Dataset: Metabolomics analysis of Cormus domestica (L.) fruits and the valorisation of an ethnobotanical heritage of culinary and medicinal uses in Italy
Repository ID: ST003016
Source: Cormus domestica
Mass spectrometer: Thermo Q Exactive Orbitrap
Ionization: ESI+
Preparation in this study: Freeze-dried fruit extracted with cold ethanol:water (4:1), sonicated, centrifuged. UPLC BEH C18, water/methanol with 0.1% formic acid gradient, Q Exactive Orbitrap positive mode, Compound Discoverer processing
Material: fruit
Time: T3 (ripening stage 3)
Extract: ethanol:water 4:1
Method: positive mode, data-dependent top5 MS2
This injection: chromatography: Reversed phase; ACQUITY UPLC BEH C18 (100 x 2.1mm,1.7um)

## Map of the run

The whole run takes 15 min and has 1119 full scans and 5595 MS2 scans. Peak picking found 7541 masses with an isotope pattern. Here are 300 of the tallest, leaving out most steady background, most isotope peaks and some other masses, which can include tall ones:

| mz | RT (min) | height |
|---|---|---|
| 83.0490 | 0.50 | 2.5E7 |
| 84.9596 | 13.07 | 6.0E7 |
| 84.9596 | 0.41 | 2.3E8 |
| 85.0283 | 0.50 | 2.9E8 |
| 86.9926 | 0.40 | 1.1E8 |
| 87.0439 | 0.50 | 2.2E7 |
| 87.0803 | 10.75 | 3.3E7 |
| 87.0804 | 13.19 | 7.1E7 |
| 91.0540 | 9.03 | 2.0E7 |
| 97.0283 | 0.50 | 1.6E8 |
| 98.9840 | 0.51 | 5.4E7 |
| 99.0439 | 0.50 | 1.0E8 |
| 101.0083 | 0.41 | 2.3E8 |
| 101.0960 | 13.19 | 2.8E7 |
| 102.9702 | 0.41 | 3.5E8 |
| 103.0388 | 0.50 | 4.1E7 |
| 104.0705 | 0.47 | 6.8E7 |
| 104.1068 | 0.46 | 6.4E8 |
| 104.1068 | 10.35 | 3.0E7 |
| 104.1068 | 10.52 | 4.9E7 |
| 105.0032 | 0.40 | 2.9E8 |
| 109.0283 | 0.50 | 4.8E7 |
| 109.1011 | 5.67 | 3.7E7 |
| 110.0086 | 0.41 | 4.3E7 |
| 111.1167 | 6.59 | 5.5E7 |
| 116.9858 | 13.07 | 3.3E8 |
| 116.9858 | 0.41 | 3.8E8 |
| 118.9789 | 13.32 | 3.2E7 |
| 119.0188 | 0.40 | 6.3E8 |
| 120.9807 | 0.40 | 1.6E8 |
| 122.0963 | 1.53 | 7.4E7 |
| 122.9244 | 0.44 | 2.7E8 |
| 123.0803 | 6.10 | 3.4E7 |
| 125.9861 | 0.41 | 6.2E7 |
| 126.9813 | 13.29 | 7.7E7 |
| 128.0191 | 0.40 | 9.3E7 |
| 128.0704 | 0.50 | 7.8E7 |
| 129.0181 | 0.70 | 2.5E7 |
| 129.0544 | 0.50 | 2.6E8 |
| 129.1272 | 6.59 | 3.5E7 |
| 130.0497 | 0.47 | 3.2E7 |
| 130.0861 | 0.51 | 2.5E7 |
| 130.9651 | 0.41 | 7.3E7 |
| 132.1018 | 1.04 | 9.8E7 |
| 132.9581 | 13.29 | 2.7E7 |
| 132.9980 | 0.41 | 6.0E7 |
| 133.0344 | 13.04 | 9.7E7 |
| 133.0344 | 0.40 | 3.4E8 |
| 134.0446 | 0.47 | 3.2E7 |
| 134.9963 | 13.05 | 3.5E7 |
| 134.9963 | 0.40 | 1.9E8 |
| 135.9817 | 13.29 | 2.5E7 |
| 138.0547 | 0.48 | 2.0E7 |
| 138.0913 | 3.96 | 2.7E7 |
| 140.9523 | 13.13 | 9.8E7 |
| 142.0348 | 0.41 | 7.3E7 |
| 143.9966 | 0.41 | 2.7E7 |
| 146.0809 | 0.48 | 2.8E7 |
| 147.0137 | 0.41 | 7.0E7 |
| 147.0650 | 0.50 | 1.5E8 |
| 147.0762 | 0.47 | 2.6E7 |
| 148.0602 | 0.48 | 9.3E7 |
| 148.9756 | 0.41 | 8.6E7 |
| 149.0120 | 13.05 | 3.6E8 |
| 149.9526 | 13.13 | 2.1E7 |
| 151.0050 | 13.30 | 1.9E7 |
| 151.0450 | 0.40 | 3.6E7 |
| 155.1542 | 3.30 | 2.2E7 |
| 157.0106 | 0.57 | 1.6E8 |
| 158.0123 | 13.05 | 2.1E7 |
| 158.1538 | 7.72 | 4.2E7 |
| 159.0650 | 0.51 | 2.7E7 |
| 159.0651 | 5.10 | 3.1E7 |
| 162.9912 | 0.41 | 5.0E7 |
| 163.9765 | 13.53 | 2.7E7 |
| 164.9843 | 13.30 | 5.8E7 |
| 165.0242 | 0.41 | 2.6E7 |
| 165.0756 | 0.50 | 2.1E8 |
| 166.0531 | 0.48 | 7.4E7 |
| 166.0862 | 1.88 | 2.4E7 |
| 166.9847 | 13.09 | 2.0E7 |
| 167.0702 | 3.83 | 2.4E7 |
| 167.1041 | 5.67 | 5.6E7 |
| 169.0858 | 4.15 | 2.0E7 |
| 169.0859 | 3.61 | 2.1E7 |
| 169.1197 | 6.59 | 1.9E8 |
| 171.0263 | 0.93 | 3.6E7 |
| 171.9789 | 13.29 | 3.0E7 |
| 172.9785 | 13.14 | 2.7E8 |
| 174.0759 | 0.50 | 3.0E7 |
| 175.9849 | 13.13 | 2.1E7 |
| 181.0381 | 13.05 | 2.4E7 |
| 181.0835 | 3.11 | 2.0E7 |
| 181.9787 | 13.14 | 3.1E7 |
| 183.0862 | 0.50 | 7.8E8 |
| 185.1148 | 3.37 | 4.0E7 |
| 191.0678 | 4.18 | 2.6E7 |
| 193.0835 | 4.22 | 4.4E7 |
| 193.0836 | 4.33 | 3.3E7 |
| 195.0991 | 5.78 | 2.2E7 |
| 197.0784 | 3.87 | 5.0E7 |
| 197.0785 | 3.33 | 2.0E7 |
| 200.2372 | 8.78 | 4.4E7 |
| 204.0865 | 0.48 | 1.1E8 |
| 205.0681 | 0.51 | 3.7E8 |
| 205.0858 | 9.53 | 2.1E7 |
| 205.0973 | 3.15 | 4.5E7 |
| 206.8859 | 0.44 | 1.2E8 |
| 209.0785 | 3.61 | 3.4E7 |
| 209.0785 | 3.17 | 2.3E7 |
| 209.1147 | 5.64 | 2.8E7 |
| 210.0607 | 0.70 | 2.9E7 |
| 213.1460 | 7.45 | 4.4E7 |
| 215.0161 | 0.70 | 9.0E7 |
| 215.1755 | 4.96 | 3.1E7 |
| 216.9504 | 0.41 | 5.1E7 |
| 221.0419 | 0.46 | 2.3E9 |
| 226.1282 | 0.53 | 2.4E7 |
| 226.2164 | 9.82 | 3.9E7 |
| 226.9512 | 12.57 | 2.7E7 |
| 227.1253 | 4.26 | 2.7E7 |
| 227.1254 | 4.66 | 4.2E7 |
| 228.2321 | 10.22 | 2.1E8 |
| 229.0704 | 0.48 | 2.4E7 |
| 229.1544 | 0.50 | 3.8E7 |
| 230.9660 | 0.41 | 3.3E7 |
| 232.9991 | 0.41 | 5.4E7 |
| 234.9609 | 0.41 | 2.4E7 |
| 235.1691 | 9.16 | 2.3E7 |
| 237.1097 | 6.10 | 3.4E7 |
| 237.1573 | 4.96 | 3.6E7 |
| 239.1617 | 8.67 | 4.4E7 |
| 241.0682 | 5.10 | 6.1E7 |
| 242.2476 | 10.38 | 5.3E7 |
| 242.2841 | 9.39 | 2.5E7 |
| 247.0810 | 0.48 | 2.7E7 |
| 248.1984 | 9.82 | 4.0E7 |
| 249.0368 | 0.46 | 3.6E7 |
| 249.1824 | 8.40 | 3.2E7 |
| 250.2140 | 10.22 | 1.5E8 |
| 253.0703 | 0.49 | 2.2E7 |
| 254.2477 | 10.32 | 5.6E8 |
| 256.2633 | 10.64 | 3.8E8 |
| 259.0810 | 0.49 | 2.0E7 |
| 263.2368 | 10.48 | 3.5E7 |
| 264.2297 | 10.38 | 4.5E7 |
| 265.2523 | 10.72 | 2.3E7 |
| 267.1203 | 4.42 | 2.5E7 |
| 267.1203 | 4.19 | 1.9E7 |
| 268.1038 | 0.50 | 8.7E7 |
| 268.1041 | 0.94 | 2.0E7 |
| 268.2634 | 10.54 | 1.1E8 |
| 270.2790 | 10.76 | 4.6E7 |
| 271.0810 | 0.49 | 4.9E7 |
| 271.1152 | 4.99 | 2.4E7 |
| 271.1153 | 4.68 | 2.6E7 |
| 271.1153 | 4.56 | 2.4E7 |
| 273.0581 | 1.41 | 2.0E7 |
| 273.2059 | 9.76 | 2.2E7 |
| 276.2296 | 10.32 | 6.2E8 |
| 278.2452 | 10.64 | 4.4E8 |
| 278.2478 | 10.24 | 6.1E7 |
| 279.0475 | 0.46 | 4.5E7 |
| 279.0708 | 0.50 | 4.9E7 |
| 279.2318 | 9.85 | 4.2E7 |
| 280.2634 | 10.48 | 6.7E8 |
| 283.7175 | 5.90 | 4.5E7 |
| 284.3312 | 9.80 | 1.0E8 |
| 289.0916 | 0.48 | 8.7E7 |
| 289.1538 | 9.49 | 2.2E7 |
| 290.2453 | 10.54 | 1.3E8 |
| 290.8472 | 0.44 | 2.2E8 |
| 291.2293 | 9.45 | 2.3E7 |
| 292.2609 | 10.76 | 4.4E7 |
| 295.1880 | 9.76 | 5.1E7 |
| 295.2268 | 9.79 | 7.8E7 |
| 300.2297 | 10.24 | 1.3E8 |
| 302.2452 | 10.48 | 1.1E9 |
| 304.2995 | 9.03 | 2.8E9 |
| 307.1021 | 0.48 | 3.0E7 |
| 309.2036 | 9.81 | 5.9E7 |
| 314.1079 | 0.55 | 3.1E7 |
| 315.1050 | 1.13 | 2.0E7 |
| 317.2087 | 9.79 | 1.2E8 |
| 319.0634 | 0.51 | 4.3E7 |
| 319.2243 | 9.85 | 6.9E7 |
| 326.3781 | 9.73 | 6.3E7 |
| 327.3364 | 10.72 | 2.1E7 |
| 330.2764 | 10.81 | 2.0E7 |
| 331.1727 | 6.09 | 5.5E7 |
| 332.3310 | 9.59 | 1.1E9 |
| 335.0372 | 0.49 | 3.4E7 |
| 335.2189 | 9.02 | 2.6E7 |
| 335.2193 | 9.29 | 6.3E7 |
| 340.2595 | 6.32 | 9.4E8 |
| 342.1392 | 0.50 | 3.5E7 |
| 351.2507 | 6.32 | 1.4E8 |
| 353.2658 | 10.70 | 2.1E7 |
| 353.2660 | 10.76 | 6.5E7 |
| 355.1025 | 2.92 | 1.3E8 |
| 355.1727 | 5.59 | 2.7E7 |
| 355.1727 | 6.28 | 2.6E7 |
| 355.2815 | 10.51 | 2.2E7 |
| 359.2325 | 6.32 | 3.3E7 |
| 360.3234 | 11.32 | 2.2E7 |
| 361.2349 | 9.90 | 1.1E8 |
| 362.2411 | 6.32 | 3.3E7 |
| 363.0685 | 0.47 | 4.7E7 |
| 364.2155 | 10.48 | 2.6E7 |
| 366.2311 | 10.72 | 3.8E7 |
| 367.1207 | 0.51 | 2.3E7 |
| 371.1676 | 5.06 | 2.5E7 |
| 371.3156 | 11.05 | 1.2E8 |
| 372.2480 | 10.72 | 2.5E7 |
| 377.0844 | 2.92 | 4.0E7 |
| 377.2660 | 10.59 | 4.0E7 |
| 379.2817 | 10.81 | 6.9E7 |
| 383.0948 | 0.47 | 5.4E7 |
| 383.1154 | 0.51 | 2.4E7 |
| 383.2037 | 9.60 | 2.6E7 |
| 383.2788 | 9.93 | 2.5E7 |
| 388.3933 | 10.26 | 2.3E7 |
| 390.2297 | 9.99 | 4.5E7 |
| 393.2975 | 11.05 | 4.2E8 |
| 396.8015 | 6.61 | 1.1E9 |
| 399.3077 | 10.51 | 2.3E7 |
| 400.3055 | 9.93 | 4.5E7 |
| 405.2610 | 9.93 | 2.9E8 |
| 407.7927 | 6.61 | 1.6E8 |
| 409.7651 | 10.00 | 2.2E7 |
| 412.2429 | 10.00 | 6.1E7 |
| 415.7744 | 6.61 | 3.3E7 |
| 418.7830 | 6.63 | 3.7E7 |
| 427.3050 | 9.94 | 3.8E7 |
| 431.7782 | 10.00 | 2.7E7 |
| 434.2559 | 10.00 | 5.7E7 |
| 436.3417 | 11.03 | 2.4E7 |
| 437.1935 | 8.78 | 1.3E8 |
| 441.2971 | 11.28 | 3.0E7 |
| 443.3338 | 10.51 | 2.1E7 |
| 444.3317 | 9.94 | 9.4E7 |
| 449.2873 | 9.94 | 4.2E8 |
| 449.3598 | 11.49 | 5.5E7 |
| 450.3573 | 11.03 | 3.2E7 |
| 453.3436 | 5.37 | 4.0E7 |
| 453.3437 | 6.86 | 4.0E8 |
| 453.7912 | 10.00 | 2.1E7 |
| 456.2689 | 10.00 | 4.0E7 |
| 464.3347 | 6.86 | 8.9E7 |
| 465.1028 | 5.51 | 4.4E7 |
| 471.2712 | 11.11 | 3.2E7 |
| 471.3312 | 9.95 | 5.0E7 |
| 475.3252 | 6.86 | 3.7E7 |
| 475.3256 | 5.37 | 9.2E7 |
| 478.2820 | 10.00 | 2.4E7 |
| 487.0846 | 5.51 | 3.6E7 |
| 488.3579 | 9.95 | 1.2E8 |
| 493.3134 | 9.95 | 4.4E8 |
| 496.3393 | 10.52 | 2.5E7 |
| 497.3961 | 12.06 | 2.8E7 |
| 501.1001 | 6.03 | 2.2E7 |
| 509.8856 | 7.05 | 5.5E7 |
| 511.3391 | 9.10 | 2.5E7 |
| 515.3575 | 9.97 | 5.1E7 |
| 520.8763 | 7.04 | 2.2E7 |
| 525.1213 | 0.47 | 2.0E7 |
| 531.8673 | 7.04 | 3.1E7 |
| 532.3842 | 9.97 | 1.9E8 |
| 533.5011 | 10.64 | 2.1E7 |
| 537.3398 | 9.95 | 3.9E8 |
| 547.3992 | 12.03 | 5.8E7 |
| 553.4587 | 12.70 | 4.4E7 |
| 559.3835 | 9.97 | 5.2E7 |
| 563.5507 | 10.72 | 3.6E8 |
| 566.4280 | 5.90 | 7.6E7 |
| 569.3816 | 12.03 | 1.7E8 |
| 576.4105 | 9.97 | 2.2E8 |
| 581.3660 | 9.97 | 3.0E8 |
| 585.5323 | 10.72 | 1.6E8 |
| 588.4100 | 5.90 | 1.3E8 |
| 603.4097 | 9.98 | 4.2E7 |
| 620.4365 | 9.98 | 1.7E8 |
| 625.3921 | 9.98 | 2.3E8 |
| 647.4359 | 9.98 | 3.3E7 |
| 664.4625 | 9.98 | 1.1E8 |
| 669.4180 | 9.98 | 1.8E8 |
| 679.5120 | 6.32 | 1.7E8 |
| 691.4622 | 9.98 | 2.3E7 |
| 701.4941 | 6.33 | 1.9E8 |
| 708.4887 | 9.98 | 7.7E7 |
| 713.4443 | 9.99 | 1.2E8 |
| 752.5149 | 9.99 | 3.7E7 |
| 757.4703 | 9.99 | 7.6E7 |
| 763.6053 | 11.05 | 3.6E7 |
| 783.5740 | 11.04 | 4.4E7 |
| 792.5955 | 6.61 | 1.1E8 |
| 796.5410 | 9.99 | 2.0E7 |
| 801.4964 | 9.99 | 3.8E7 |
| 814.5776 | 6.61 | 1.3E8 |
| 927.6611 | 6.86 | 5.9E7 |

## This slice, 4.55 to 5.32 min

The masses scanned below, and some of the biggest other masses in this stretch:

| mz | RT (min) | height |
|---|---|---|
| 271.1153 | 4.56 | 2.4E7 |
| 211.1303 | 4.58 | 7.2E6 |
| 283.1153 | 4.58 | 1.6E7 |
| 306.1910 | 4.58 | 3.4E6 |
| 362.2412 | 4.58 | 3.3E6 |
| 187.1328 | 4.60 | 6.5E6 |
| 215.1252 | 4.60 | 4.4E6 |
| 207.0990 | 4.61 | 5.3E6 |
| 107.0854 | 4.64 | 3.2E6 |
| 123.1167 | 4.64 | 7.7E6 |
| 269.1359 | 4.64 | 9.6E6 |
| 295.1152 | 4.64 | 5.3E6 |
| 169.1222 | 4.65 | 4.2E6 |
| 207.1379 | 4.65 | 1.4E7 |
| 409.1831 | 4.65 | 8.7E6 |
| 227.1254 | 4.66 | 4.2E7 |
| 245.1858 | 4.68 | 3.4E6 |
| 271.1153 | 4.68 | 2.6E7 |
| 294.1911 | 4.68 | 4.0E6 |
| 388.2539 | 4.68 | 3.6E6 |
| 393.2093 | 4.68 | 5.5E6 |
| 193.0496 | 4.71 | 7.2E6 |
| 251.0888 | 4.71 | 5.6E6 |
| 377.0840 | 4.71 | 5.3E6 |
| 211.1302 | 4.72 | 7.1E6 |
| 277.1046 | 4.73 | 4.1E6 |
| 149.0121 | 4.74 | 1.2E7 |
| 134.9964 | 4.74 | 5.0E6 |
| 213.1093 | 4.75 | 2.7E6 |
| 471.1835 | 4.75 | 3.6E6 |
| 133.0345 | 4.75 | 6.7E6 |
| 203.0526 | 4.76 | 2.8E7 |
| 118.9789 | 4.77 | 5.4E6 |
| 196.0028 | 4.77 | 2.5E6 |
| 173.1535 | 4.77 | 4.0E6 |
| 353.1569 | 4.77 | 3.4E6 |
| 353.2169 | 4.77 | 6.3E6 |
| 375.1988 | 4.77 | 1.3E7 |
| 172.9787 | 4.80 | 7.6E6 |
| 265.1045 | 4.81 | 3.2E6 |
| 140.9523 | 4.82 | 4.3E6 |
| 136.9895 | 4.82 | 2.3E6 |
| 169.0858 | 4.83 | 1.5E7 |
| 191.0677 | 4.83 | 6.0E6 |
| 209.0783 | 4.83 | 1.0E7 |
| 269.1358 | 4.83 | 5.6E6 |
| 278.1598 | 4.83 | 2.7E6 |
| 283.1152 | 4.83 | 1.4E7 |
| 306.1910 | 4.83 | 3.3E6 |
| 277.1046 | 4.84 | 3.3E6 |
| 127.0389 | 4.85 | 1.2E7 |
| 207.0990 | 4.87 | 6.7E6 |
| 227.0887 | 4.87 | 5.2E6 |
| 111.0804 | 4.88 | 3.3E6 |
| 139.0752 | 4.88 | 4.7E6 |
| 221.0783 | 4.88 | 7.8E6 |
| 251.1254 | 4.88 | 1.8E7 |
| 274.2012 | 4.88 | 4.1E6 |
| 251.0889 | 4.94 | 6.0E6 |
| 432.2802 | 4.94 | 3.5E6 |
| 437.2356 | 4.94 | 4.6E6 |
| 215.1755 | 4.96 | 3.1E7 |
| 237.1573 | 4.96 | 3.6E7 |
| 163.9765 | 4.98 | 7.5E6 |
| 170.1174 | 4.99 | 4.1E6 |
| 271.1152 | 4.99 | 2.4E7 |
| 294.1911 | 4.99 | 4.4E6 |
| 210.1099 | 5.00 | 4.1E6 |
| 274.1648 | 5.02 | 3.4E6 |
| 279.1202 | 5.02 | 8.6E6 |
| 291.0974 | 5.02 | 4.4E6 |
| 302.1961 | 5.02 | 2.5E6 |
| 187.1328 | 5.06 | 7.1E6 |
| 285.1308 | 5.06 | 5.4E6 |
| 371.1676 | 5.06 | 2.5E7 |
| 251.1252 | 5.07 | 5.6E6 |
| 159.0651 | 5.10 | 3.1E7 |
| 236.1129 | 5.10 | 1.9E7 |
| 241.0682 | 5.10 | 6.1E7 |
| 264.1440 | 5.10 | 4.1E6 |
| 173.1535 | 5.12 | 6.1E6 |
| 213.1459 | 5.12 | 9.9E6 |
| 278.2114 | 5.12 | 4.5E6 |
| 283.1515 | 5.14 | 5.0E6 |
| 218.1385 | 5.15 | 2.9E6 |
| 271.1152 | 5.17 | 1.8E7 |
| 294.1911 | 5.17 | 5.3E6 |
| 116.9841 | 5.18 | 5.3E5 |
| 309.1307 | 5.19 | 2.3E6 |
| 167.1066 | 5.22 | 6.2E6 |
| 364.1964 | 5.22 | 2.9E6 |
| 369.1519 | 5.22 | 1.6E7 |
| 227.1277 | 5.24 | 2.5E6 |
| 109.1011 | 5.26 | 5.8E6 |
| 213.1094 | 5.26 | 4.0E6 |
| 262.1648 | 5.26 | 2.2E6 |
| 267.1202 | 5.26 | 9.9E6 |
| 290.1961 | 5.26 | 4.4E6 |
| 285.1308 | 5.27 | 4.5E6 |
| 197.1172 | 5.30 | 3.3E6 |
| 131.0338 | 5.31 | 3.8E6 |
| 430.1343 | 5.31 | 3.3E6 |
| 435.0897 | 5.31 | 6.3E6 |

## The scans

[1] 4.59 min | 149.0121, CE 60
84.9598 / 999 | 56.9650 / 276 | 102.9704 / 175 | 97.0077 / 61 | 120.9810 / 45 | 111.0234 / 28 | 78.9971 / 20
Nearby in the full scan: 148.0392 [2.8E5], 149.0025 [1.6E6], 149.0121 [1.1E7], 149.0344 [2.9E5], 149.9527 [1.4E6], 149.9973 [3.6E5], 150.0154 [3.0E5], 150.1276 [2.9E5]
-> Probably not a sample metabolite as such: calcium adduct ion, CaC3H9O4+.

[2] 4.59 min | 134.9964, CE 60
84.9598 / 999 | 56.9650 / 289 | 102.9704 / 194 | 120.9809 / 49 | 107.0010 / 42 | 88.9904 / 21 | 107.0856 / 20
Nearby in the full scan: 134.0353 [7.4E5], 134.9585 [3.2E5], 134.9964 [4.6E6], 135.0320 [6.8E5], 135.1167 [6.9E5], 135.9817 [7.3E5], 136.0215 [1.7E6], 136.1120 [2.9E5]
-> Probably not a sample metabolite as such: calcium adduct ion, CaC2H7O4+.

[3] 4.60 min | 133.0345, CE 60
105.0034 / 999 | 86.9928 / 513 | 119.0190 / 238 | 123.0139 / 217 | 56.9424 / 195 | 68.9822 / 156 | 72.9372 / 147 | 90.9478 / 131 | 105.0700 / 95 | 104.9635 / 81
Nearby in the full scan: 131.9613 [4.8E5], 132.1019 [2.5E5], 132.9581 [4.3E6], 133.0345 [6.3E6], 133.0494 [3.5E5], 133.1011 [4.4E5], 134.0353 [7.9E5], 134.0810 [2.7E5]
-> Probably not a sample metabolite as such: magnesium adduct ion, MgC3H9O4+.

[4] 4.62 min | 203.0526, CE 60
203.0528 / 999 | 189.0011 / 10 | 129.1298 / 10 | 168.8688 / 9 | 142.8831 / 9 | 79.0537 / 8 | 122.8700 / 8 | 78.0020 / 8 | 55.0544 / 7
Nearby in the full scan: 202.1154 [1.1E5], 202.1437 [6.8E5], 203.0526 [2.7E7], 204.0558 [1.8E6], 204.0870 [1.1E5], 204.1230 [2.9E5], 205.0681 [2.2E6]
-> Composition C6H12NaO6+; not identified further. A better scan would help confirm this.

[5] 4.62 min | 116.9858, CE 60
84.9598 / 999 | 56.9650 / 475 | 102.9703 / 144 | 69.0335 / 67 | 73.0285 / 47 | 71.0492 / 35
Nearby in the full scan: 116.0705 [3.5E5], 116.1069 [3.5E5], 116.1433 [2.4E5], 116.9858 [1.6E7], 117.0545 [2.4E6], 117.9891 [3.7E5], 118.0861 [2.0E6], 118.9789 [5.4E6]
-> Likely inorganic or metal-containing ion.

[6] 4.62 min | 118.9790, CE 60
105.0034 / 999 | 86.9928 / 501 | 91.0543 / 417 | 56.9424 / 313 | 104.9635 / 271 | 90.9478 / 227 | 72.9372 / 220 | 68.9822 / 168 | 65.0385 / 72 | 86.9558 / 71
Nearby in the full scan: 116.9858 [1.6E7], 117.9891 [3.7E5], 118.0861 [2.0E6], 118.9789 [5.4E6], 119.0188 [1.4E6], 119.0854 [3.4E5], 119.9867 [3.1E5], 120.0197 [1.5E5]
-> Neutral losses: C2H4 to 90.9478, C2H6O to 72.9372.

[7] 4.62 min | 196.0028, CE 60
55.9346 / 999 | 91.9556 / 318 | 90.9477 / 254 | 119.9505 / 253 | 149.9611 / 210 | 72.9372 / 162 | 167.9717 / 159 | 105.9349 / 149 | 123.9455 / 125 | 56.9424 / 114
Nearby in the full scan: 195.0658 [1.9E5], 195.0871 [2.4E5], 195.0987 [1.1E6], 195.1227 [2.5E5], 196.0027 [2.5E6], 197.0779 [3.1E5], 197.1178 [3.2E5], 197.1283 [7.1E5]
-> Likely inorganic or metal-containing ion.

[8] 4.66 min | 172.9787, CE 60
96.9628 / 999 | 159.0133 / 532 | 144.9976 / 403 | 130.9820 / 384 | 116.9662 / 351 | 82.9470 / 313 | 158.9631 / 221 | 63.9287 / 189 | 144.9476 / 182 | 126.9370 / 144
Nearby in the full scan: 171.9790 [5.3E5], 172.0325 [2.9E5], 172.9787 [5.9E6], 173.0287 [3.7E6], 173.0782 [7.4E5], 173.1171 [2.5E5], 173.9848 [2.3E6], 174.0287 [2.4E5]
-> Likely inorganic or metal-containing ion.

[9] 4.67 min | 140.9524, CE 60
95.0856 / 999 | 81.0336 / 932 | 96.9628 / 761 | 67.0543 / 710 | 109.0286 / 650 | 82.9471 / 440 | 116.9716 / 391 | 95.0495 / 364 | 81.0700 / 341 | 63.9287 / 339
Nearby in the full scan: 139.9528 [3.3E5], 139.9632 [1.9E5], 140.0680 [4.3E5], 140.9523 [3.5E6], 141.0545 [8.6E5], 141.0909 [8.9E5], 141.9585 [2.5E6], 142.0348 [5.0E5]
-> Neutral losses: CO2 to 96.9628.

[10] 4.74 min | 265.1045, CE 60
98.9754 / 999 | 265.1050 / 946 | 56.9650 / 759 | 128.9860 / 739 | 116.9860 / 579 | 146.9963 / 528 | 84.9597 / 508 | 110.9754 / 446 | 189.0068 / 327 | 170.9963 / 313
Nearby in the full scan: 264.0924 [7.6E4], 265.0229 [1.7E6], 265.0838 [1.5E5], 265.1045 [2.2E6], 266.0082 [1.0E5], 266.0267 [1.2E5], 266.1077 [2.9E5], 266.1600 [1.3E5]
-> Tentative composition C12H18NaO5+. Another ion of the same compound would help confirm this. Much of the strong signal is not assigned to this ion.

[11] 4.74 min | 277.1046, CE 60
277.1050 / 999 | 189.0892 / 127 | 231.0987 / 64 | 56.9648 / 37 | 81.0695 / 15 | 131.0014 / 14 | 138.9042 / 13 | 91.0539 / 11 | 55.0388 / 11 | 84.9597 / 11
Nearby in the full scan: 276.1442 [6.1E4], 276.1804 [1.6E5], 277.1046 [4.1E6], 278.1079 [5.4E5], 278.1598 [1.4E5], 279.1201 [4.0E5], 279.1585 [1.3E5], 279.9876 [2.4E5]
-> Likely formula C13H18O5 ([M+Na]+, ion C13H18NaO5+).
Peak formulas, by exact mass: 81.0695 C6H9+ | 91.0539 C7H7+ | 189.0892 C10H14NaO2+ (loss of C3H4O3) | 231.0987 C12H16NaO3+ (loss of CH2O2) | 277.1050 C13H18NaO5+ (precursor)
Possible structures for C13H18O5 [M+Na]+ (probability): CC12CCC3CCCC4CC(=O)OC(O1)C34OO2, p=0.05 | CC1OC(C)(C(=O)O)OC1C=CC=CC=CCO (in silico), p=0.05 | other, p=0.90

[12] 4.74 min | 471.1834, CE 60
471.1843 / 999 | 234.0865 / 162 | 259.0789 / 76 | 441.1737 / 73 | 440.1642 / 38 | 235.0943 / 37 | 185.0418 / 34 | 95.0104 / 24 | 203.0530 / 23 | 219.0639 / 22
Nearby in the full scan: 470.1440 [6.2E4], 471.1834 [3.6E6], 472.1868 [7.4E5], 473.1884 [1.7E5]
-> Likely formula C20H32O11 ([M+Na]+, ion C20H32NaO11+). Likely class: Benzene and substituted derivatives.
Peak formulas, by exact mass: 95.0104 C3H4NaO2+ | 185.0418 C6H10NaO5+ | 203.0530 C6H12NaO6+ | 234.0865 C11H15NaO4+• | 235.0943 C11H16NaO4+ | 259.0789 C9H16NaO7+ | 441.1737 C19H30NaO10+ (loss of CH2O) | 471.1843 C20H32NaO11+ (precursor)
Possible structures for C20H32O11 [M+Na]+ (probability): COc1cc(CCCO)cc(OC)c1OC(CO)COC1OC(CO)C(O)C(O)C1O (in silico), p=0.19 | COc1cc(OC(CO)COC2OC(CO)C(O)C(O)C2O)c(OC)cc1CCCO, p=0.13 | other, p=0.68

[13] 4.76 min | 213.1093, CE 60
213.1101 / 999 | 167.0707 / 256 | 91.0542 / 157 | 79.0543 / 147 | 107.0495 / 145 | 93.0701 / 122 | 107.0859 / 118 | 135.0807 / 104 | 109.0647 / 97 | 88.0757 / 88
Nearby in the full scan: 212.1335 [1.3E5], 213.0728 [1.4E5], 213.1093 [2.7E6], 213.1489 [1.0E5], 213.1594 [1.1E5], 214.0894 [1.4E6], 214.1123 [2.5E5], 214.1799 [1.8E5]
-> Fragments with one fitting formula: 167.0707 C9H11O3+, 88.0757 C4H10NO+.

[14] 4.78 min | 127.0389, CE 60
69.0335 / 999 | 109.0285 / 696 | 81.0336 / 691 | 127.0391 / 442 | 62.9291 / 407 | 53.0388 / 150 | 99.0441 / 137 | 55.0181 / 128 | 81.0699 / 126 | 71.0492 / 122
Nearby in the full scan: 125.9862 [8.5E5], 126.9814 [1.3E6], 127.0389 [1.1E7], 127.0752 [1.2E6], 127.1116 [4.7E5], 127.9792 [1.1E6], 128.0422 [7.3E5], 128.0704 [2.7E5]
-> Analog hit: Monomethyl glutaric acid | COC(=O)CCCC(=O)O | [M+H-H2O]+ | delta -2.0157 | -H2. That gives C6H7O3+. The link is tentative.
Peak formulas, by exact mass: 53.0388 C4H5+ (loss of C2H2O3) | 55.0181 C3H3O+ (loss of C3H4O2) | 69.0335 C4H5O+ (loss of C2H2O2) | 71.0492 C4H7O+ (loss of C2O2) | 81.0336 C5H5O+ (loss of CH2O2) | 99.0441 C5H7O2+ (loss of CO) | 109.0285 C6H5O2+ (loss of H2O) | 127.0391 C6H7O3+ (precursor)

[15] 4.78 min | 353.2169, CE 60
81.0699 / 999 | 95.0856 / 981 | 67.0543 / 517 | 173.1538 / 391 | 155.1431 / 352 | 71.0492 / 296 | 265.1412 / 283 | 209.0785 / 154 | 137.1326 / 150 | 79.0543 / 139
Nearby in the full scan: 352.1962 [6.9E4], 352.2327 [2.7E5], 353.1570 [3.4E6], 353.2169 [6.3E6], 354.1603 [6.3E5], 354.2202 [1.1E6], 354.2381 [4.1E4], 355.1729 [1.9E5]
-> Likely formula C16H32O8 ([M+H]+, ion C16H33O8+). Likely class: Fatty Acyls.
Peak formulas, by exact mass: 67.0543 C5H7+ | 71.0492 C4H7O+ | 79.0543 C6H7+ | 81.0699 C6H9+ | 95.0856 C7H11+ | 137.1326 C10H17+ | 155.1431 C10H19O+ | 173.1538 C10H21O2+

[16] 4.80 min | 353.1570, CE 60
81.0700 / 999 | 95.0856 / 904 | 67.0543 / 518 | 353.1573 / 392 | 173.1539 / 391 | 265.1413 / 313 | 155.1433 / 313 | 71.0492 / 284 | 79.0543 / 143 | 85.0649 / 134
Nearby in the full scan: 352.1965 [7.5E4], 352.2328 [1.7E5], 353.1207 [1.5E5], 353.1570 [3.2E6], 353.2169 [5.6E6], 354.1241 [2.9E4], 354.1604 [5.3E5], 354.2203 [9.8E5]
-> Tentative composition C16H26NaO7+. The call may need more than this one scan. The spectrum may be mixed.
Peak formulas, by exact mass: 67.0543 C5H7+ | 71.0492 C4H7O+ | 79.0543 C6H7+ | 81.0700 C6H9+ | 85.0649 C5H9O+ | 95.0856 C7H11+ | 155.1433 C10H19O+ | 173.1539 C10H21O2+ | 265.1413 C13H22NaO4+ (loss of C3H4O3) | 353.1573 C16H26NaO7+ (precursor)

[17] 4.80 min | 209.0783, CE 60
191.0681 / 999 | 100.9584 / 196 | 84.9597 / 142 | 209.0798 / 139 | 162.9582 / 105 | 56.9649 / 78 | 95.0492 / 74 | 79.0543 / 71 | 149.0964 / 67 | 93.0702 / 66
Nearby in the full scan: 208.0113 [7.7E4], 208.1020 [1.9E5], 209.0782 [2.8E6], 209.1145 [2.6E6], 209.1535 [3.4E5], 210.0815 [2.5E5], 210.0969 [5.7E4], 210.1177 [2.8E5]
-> Tentative composition C9H14NaO4+. The call may need more than this one scan. The spectrum may be mixed.
Peak formulas, by exact mass: 79.0543 C6H7+ | 93.0702 C7H9+ | 95.0492 C6H7O+ | 191.0681 C9H12NaO3+ (loss of H2O) | 209.0798 C9H14NaO4+ (precursor)

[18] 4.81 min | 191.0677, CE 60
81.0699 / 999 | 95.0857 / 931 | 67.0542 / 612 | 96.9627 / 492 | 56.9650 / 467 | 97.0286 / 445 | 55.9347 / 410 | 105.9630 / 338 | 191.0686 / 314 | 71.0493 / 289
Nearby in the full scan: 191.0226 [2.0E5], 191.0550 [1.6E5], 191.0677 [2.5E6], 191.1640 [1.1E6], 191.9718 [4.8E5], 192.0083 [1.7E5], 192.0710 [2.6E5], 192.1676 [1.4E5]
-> Composition C9H12NaO3+; not identified further. Another ion of the same compound would help confirm this.
Peak formulas, by exact mass: 67.0542 C5H7+ | 71.0493 C4H7O+ | 81.0699 C6H9+ | 95.0857 C7H11+ (loss of C2HNaO3) | 97.0286 C5H5O2+ (loss of C4H7NaO) | 191.0686 C9H12NaO3+ (precursor)

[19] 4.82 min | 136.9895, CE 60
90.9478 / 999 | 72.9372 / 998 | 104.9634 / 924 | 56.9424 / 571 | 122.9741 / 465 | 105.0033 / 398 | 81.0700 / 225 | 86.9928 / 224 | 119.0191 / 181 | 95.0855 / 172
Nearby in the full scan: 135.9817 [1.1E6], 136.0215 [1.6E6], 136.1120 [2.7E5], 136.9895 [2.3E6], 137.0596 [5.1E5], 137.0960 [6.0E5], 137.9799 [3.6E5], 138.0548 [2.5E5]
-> Likely inorganic or metal-containing ion.

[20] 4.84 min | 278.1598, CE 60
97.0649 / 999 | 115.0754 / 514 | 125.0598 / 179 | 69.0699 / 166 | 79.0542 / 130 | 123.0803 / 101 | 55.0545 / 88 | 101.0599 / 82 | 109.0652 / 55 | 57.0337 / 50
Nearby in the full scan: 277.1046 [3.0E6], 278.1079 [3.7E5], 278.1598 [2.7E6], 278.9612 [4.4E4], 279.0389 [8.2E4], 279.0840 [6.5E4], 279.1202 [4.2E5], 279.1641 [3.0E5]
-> Composition C12H24NO6+; not identified further.
Peak formulas, by exact mass: 55.0545 C4H7+ | 57.0337 C3H5O+ | 69.0699 C5H9+ | 79.0542 C6H7+ | 97.0649 C6H9O+ | 101.0599 C5H9O2+ | 109.0652 C7H9O+ | 115.0754 C6H11O2+ | 123.0803 C8H11O+ | 125.0598 C7H9O2+

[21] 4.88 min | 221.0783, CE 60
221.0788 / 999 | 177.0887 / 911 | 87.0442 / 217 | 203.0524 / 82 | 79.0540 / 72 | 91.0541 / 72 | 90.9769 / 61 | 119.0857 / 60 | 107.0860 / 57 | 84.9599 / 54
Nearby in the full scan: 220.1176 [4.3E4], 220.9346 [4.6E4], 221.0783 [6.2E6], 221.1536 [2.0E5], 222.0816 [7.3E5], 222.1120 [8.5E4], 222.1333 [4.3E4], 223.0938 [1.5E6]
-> Likely formula C10H14O4 ([M+Na]+, ion C10H14NaO4+).
Peak formulas, by exact mass: 79.0540 C6H7+ | 87.0442 C4H7O2+ | 91.0541 C7H7+ | 107.0860 C8H11+ | 119.0857 C9H11+ | 177.0887 C9H14NaO2+ (loss of CO2) | 221.0788 C10H14NaO4+ (precursor)

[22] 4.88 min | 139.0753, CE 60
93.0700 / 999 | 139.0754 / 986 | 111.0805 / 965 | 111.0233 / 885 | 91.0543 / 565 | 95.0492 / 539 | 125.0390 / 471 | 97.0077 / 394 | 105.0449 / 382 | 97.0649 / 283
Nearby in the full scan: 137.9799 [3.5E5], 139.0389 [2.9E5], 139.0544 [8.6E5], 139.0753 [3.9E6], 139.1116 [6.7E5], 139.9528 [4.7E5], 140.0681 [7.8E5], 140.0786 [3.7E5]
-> Composition C8H11O2+; not identified further.
Peak formulas, by exact mass: 91.0543 C7H7+ (loss of CH4O2) | 93.0700 C7H9+ (loss of CH2O2) | 95.0492 C6H7O+ (loss of C2H4O) | 97.0649 C6H9O+ (loss of C2H2O) | 111.0805 C7H11O+ (loss of CO) | 139.0754 C8H11O2+ (precursor)

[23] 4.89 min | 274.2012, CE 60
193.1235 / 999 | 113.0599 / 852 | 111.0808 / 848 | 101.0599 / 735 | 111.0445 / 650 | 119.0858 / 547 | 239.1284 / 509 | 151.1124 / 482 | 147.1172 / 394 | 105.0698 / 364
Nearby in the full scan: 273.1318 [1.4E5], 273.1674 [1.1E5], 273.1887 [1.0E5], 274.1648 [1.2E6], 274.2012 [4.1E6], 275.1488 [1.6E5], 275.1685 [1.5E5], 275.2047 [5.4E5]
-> Composition C14H28NO4+; not identified further.
Peak formulas, by exact mass: 101.0599 C5H9O2+ | 105.0698 C8H9+ | 111.0445 C6H7O2+ | 111.0808 C7H11O+ | 113.0599 C6H9O2+ | 119.0858 C9H11+ | 147.1172 C11H15+

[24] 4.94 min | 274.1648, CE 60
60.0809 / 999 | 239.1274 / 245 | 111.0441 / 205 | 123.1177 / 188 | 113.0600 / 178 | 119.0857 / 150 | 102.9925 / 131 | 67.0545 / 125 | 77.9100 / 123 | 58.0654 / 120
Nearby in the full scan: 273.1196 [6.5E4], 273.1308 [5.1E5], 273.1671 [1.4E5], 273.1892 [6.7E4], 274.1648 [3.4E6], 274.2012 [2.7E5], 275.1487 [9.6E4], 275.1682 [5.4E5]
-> Tentative composition C13H24NO5+.
Peak formulas, by exact mass: 58.0654 C3H8N+ | 60.0809 C3H10N+ | 67.0545 C5H7+ | 111.0441 C6H7O2+ | 113.0600 C6H9O2+ | 119.0857 C9H11+ | 123.1177 C9H15+ | 239.1274 C13H19O4+ (loss of H2O + NH3)

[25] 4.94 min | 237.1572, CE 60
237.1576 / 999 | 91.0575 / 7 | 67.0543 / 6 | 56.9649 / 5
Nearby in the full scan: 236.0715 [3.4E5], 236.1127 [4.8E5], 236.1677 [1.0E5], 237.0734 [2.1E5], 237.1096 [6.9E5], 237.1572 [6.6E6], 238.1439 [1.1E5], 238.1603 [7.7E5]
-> Composition C11H22N2NaO2+; not identified further. Another ion of the same compound would help confirm this.

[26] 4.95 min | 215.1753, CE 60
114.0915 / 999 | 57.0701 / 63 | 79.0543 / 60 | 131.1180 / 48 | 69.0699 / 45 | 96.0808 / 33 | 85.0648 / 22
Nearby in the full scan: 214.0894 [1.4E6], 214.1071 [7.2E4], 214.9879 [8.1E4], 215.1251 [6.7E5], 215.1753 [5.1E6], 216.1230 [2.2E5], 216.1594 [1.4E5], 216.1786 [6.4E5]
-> Likely formula C11H22N2O2 ([M+H]+, ion C11H23N2O2+). Likely class: Fatty Acyls.
Peak formulas, by exact mass: 57.0701 C4H9+ | 69.0699 C5H9+ | 79.0543 C6H7+ | 114.0915 C6H12NO+ | 131.1180 C6H15N2O+ (loss of C5H8O)
Possible structures for C11H22N2O2 [M+H]+ (probability): 6-(pentanoylamino)hexanamide, CCCCC(=O)NCCCCCC(N)=O, p=0.43 | other, p=0.57

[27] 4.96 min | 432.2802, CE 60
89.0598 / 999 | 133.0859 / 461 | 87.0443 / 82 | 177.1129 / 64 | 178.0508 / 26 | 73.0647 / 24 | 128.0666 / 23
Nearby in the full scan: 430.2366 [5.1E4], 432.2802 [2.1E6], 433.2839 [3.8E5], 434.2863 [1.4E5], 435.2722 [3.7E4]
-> [M+NH4]+ of C18H38O10, probably Nonaethylene glycol, OCCOCCOCCOCCOCCOCCOCCOCCOCCO. Likely class: Organooxygen compounds.
Peak formulas, by exact mass: 87.0443 C4H7O2+ | 89.0598 C4H9O2+ (*CCOCCO) | 133.0859 C6H13O3+ (*CCOCCOCCO) | 177.1129 C8H17O4+ (*CCOCCOCCOCCO)
Possible structures for C18H38O10 [M+NH4]+ (probability): Nonaethylene glycol, OCCOCCOCCOCCOCCOCCOCCOCCOCCO, p=0.86 | other, p=0.14

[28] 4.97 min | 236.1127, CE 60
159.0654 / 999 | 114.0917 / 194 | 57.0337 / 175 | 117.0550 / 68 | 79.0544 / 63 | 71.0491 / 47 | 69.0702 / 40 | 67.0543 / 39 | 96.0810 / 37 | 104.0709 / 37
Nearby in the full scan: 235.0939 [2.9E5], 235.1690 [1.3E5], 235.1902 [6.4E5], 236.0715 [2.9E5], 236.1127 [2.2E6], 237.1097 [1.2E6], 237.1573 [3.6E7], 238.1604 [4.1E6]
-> [M+NH4]+ of C9H14O6, probably triacetin, CC(=O)OCC(COC(C)=O)OC(C)=O.
Peak formulas, by exact mass: 57.0337 C3H5O+ | 69.0702 C5H9+ | 71.0491 C4H7O+ | 79.0544 C6H7+ | 117.0550 C5H9O3+ | 159.0654 C7H11O4+ (loss of C2H7NO2)
Possible structures for C9H14O6 [M+NH4]+ (probability): triacetin, CC(=O)OCC(COC(C)=O)OC(C)=O, p=0.81 | 1,1-diacetyloxypropan-2-yl acetate, CC(=O)OC(C)C(OC(C)=O)OC(C)=O, p=0.10 | other, p=0.09

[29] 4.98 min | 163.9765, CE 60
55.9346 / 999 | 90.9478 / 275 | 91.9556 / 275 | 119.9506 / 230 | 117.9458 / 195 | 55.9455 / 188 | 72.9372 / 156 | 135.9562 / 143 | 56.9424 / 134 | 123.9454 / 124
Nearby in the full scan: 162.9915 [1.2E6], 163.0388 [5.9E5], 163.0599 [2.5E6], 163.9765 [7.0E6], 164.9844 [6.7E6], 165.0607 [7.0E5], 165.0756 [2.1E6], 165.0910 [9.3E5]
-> Likely inorganic or metal-containing ion.

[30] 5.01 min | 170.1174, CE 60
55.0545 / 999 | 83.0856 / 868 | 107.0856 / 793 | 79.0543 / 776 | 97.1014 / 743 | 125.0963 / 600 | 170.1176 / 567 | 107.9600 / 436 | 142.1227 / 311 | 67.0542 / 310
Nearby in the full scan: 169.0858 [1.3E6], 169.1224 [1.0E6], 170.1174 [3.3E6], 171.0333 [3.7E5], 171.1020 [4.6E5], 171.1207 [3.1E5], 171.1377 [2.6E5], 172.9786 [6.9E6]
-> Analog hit: Azelaic acid | O=C(O)CCCCCCCC(=O)O | [M+H-H2O]+ | delta -0.9840 | +HN -O. That gives C9H16NO2+. The link is tentative.
Peak formulas, by exact mass: 55.0545 C4H7+ | 67.0542 C5H7+ | 79.0543 C6H7+ (loss of C3H9NO2) | 83.0856 C6H11+ (loss of C3H5NO2) | 97.1014 C7H13+ (loss of C2H3NO2) | 107.0856 C8H11+ (loss of CH5NO2) | 125.0963 C8H13O+ (loss of CH3NO) | 170.1176 C9H16NO2+ (precursor)

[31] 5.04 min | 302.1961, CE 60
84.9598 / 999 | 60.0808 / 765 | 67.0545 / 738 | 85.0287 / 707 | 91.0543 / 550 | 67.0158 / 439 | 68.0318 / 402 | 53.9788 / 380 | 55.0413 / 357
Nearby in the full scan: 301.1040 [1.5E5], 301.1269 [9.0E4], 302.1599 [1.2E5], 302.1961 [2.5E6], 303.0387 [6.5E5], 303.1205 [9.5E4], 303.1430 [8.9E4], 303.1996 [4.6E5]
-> CAR 8:1;O, C15H27NO5, [M+H]+; acylcarnitine by its class-specific fragments.
Peak formulas, by exact mass: 60.0808 C3H10N+ | 67.0545 C5H7+ | 85.0287 C4H5O2+ | 91.0543 C7H7+

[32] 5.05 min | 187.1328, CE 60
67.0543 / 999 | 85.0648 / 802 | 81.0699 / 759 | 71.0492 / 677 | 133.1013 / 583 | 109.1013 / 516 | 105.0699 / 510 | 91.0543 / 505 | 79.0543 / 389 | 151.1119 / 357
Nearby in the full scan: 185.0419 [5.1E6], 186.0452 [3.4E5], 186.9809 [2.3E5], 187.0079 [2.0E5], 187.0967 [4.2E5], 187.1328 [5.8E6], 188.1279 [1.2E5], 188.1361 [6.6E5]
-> Likely formula C10H18O3 ([M+H]+, ion C10H19O3+).
Peak formulas, by exact mass: 67.0543 C5H7+ | 71.0492 C4H7O+ | 79.0543 C6H7+ | 81.0699 C6H9+ | 85.0648 C5H9O+ | 91.0543 C7H7+ | 105.0699 C8H9+ | 109.1013 C8H13+ (loss of C2H6O3) | 133.1013 C10H13+ (loss of 3 H2O) | 151.1119 C10H15O+ (loss of 2 H2O)

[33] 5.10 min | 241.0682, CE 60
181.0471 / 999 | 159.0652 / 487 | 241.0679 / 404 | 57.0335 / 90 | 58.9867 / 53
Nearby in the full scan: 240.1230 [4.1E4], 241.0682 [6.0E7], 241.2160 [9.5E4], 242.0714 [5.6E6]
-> Elutes with scan 28, and the two masses fit one molecule, C9H14O6, as [M+NH4]+ there and [M+Na]+ here. [M+Na]+ of C9H14O6: triacetin, CC(=O)OCC(COC(C)=O)OC(C)=O. Likely class: Glycerolipids.
Peak formulas, by exact mass: 57.0335 C3H5O+ | 159.0652 C7H11O4+ (loss of C2H3NaO2) | 181.0471 C7H10NaO4+ (loss of C2H4O2) | 241.0679 C9H14NaO6+ (precursor)
Possible structures for C9H14O6 [M+Na]+ (probability): triacetin, CC(=O)OCC(COC(C)=O)OC(C)=O, p=0.93 | other, p=0.07

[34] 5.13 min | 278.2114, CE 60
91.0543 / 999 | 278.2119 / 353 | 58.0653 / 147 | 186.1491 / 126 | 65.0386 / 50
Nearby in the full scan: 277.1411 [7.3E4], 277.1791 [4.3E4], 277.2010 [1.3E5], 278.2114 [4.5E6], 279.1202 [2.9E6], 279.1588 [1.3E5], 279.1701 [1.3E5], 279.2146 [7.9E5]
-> Likely formula C17H28NO2 ([M]+, ion C17H28NO2+). Likely class: Benzene and substituted derivatives.
Peak formulas, by exact mass: 58.0653 C3H8N+ | 65.0386 C5H5+ | 91.0543 C7H7+ | 186.1491 C10H20NO2+ (loss of C7H8) | 278.2119 C17H28NO2+ (precursor)
Possible structures for C17H28NO2 [M]+ (probability): C[N+](C)(CCCCCCCC(=O)O)Cc1ccccc1 (in silico), p=0.24 | other, p=0.76

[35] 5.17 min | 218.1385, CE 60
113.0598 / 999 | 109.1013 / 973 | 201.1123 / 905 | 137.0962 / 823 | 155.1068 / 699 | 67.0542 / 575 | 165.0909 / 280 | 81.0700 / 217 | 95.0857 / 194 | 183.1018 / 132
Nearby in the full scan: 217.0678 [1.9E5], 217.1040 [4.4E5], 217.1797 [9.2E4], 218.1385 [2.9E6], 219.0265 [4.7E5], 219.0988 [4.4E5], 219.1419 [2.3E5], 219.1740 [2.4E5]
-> Composition C10H20NO4+; not identified further.
Peak formulas, by exact mass: 67.0542 C5H7+ | 81.0700 C6H9+ | 95.0857 C7H11+ | 109.1013 C8H13+ | 113.0598 C6H9O2+ | 137.0962 C9H13O+ | 155.1068 C9H15O2+ (loss of CH5NO2) | 165.0909 C10H13O2+ (loss of 2 H2O + NH3) | 183.1018 C10H15O3+ (loss of H2O + NH3) | 201.1123 C10H17O4+ (loss of NH3)

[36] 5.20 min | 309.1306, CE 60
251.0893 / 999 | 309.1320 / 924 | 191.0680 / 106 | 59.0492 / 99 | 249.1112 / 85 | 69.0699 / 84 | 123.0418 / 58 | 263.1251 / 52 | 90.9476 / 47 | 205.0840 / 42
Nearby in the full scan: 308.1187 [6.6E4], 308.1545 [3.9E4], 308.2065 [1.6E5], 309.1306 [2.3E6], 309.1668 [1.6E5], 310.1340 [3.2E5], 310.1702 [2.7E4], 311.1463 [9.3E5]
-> Likely formula C14H22O6 ([M+Na]+, ion C14H22NaO6+).
Peak formulas, by exact mass: 59.0492 C3H7O+ | 69.0699 C5H9+ | 123.0418 C5H8NaO2+ | 191.0680 C9H12NaO3+ | 205.0840 C10H14NaO3+ | 251.0893 C11H16NaO5+ (loss of C3H6O) | 263.1251 C13H20NaO4+ (loss of CH2O2) | 309.1320 C14H22NaO6+ (precursor)

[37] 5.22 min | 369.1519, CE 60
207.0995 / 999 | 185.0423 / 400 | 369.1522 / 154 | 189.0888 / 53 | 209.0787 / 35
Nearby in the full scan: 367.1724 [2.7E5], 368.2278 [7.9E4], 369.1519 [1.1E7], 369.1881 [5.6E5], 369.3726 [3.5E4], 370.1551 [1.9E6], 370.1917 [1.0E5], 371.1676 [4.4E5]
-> Likely formula C16H26O8 ([M+Na]+, ion C16H26NaO8+).
Peak formulas, by exact mass: 185.0423 C6H10NaO5+ | 189.0888 C10H14NaO2+ | 207.0995 C10H16NaO3+ | 369.1522 C16H26NaO8+ (precursor)

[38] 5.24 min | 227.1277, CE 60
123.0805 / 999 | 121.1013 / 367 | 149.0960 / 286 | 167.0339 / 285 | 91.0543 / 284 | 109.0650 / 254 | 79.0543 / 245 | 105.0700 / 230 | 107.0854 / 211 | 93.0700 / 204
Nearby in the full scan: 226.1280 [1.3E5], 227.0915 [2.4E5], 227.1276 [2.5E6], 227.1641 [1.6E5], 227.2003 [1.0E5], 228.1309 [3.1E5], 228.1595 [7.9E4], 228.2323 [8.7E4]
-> Likely formula C12H18O4 ([M+H]+, ion C12H19O4+).
Peak formulas, by exact mass: 79.0543 C6H7+ | 91.0543 C7H7+ | 93.0700 C7H9+ | 105.0700 C8H9+ | 107.0854 C8H11+ | 109.0650 C7H9O+ | 121.1013 C9H13+ | 123.0805 C8H11O+ | 149.0960 C10H13O+ (loss of C2H6O3)

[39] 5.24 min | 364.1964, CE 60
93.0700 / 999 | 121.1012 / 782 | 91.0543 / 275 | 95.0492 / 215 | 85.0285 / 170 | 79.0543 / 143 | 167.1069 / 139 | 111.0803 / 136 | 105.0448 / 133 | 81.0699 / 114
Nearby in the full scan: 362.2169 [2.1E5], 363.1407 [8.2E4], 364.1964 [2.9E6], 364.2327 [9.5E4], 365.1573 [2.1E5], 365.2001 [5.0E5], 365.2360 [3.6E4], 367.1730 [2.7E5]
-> Comes out with scan 37, and the two masses fit one molecule, C16H26O8, as [M+Na]+ there and [M+NH4]+ here. Level 2: [(2S,3R,4S,5S,6R)-3,4,5-trihydroxy-6-(hydroxymethyl)oxan-2-yl] (2E,6E)-8-hydroxy-2,6-dimethylocta-2,6-dienoate | C16H26O8 | [M+NH4]+ | CC(=CCO)CCC=C(C)C(=O)OC1OC(CO)C(O)C(O)C1O A positional isomer or stereoisomer could give the same spectrum. Class: Lipids and lipid-like molecules / Prenol lipids.
Peak formulas, by exact mass: 79.0543 C6H7+ | 81.0699 C6H9+ | 85.0285 C4H5O2+ | 91.0543 C7H7+ | 93.0700 C7H9+ | 95.0492 C6H7O+ | 111.0803 C7H11O+ | 121.1012 C9H13+

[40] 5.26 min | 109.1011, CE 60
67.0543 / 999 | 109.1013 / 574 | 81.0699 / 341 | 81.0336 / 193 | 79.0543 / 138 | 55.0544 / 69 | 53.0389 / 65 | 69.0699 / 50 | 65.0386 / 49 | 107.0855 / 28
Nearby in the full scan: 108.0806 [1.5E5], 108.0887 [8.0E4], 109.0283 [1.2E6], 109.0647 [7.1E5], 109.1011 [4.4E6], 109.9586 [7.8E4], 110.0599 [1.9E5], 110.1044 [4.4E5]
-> Composition C8H13+; not identified further.
Peak formulas, by exact mass: 53.0389 C4H5+ (loss of C4H8) | 55.0544 C4H7+ (loss of C4H6) | 65.0386 C5H5+ (loss of C3H8) | 67.0543 C5H7+ (loss of C3H6) | 69.0699 C5H9+ (loss of C3H4) | 79.0543 C6H7+ (loss of C2H6) | 81.0699 C6H9+ (loss of C2H4) | 109.1013 C8H13+ (precursor)

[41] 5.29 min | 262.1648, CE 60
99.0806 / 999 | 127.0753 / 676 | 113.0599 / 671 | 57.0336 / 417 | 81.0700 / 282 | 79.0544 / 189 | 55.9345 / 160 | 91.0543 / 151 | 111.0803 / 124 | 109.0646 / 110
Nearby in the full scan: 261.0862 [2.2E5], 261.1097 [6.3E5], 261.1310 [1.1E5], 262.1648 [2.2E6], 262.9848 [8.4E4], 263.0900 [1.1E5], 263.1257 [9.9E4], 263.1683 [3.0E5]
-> Composition C12H24NO5+; not identified further.
Peak formulas, by exact mass: 57.0336 C3H5O+ | 79.0544 C6H7+ | 81.0700 C6H9+ | 91.0543 C7H7+ | 99.0806 C6H11O+ | 109.0646 C7H9O+ | 111.0803 C7H11O+ | 113.0599 C6H9O2+ | 127.0753 C7H11O2+

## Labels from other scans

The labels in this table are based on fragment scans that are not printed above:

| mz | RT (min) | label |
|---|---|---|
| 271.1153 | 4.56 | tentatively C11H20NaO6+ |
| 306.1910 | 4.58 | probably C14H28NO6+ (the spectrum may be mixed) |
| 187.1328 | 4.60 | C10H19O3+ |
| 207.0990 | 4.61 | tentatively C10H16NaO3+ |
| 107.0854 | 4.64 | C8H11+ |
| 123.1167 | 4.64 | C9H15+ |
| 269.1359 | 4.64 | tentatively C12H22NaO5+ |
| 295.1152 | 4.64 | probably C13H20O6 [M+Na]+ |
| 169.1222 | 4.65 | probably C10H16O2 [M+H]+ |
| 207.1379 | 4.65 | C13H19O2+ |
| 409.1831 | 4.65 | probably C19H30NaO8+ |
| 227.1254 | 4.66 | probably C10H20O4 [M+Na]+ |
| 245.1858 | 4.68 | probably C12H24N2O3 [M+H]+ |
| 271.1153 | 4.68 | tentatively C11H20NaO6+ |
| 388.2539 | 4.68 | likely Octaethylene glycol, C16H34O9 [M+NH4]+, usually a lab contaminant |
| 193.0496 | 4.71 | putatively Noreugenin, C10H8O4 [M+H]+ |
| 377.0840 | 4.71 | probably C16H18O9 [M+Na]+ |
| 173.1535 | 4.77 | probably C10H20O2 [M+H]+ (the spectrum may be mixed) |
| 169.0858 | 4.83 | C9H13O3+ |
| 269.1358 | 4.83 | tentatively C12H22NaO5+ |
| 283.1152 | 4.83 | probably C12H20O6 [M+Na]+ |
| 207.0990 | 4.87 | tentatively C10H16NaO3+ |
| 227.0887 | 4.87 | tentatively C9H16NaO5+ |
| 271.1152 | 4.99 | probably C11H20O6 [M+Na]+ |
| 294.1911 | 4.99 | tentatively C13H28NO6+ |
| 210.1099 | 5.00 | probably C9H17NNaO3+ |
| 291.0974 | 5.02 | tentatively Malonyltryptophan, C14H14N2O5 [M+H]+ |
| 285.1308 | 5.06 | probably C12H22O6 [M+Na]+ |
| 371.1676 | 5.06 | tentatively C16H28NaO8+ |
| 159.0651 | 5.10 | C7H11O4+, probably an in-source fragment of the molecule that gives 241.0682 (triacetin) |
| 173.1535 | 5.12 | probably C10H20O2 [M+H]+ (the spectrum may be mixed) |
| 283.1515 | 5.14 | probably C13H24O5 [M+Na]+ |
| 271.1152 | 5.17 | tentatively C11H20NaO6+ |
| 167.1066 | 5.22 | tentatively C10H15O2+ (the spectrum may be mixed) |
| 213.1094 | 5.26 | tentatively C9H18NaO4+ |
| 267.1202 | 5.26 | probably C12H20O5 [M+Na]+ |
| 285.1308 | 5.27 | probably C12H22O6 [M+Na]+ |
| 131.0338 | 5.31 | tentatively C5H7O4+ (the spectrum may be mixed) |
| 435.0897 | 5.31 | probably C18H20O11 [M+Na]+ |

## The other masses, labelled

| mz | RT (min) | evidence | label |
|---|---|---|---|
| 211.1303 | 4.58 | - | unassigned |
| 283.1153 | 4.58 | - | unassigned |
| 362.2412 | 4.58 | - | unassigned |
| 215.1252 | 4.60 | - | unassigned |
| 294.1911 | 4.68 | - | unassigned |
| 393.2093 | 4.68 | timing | probably [M+Na]+ of the molecule that gives 388.2539 (likely Octaethylene glycol), usually a lab contaminant |
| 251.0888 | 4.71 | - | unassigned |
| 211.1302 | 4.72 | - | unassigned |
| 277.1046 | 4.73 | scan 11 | probably C13H18O5 [M+Na]+ |
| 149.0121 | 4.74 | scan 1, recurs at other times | probably a calcium adduct ion (perhaps background, or a peak's tail) |
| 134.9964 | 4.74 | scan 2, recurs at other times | probably a calcium adduct ion (perhaps background, or a peak's tail) |
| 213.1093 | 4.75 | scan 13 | unassigned |
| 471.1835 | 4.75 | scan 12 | probably C20H32O11 [M+Na]+ |
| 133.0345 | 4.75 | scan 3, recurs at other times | probably a magnesium adduct ion (perhaps background, or a peak's tail) |
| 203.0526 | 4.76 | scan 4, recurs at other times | probably C6H12NaO6+ (perhaps background, or a peak's tail) |
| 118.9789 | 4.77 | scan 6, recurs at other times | unassigned (perhaps background, or a peak's tail) |
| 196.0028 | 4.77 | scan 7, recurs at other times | probably an inorganic or metal-containing ion (perhaps background, or a peak's tail) |
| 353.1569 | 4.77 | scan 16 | tentatively C16H26NaO7+ (the spectrum may be mixed) |
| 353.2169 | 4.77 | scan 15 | probably C16H32O8 [M+H]+ |
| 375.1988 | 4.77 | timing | probably [M+Na]+ of the molecule that gives 353.2169 (C16H32O8) |
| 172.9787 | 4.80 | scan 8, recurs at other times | probably an inorganic or metal-containing ion (perhaps background, or a peak's tail) |
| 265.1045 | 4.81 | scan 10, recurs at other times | tentatively C12H18NaO5+ (the spectrum may be mixed) (perhaps background, or a peak's tail) |
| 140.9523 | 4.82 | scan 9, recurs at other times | unassigned (perhaps background, or a peak's tail) |
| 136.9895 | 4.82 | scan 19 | probably an inorganic or metal-containing ion |
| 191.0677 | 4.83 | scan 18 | probably C9H12NaO3+ |
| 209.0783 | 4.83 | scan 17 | tentatively C9H14NaO4+ (the spectrum may be mixed) |
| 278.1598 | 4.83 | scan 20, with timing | probably [M+NH4]+ of the molecule that gives 283.1152 (C12H20O6) |
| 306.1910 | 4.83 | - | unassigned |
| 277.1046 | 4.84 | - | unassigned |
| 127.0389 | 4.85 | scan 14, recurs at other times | C6H7O3+ (perhaps background, or a peak's tail) |
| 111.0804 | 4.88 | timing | probably an in-source fragment of the molecule that gives 274.2012 (C14H28NO4+) |
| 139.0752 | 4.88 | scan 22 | C8H11O2+ |
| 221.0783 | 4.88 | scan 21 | probably C10H14O4 [M+Na]+ |
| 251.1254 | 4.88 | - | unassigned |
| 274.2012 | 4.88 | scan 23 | C14H28NO4+ |
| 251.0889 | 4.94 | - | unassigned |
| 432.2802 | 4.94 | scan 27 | likely Nonaethylene glycol, C18H38O10 [M+NH4]+, usually a lab contaminant |
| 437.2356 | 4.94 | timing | probably [M+Na]+ of the molecule that gives 432.2802 (likely Nonaethylene glycol), usually a lab contaminant |
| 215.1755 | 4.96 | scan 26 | probably C11H22N2O2 [M+H]+ |
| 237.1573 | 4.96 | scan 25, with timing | probably [M+Na]+ of the molecule that gives 215.1755 (C11H22N2O2) |
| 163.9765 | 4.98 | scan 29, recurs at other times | probably an inorganic or metal-containing ion (perhaps background, or a peak's tail) |
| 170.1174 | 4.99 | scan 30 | C9H16NO2+ |
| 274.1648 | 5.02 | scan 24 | tentatively C13H24NO5+ |
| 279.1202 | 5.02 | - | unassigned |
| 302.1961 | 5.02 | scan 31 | CAR 8:1;O, C15H27NO5 [M+H]+ |
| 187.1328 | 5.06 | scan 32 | probably C10H18O3 [M+H]+ |
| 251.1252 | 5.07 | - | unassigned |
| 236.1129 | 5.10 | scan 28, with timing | probably [M+NH4]+ of the molecule that gives 241.0682 (triacetin) |
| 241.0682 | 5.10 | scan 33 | triacetin, C9H14O6 [M+Na]+ |
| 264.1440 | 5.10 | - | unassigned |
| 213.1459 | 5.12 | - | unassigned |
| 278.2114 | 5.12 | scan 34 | probably C17H28NO2 [M]+ |
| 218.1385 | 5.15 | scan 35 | C10H20NO4+ |
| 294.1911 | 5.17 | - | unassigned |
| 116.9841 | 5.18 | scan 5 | probably an inorganic or metal-containing ion |
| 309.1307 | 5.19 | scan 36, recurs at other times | probably C14H22O6 [M+Na]+ (perhaps background, or a peak's tail) |
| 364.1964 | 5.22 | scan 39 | putatively [(2S,3R,4S,5S,6R)-3,4,5-trihydroxy-6-(hydroxymethyl)oxan-2-yl] (2E,6E)-8-hydroxy-2,6-dimethylocta-2,6-dienoate or an isomer, C16H26O8 [M+NH4]+ |
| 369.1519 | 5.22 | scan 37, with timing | probably [M+Na]+ of the molecule that gives 364.1964 (C16H26O8) |
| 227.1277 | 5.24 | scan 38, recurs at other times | probably C12H18O4 [M+H]+ (perhaps background, or a peak's tail) |
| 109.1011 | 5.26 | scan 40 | C8H13+ |
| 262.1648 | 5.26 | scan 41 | C12H24NO5+ |
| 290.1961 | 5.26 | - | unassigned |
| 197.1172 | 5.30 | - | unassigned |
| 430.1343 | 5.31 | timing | probably [M+NH4]+ of the molecule that gives 435.0897 (C18H20O11) |

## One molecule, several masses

- At 4.68 min, 2 masses probably come from one molecule, likely Octaethylene glycol (C16H34O9), usually a lab contaminant: 388.2539 [M+NH4]+ and 393.2093 [M+Na]+.
- At 4.77 min, 2 masses probably come from one molecule, C16H32O8: 353.2169 [M+H]+ and 375.1988 [M+Na]+.
- At 4.83 min, 2 masses probably come from one molecule, C12H20O6: 283.1152 [M+Na]+ and 278.1598 [M+NH4]+.
- At 4.94 min, 2 masses probably come from one molecule, likely Nonaethylene glycol (C18H38O10), usually a lab contaminant: 432.2802 [M+NH4]+ and 437.2356 [M+Na]+.
- At 4.96 min, 2 masses probably come from one molecule, C11H22N2O2: 215.1755 [M+H]+ and 237.1573 [M+Na]+.
- At 5.10 min, 3 masses probably come from one molecule, triacetin (C9H14O6): 241.0682 [M+Na]+, 236.1129 [M+NH4]+ and 159.0651 fragment.
- At 5.22 min, 2 masses probably come from one molecule, putatively [(2S,3R,4S,5S,6R)-3,4,5-trihydroxy-6-(hydroxymethyl)oxan-2-yl] (2E,6E)-8-hydroxy-2,6-dimethylocta-2,6-dienoate or an isomer (C16H26O8): 364.1964 [M+NH4]+ and 369.1519 [M+Na]+.
- At 5.31 min, 2 masses probably come from one molecule, C18H20O11: 435.0897 [M+Na]+ and 430.1343 [M+NH4]+.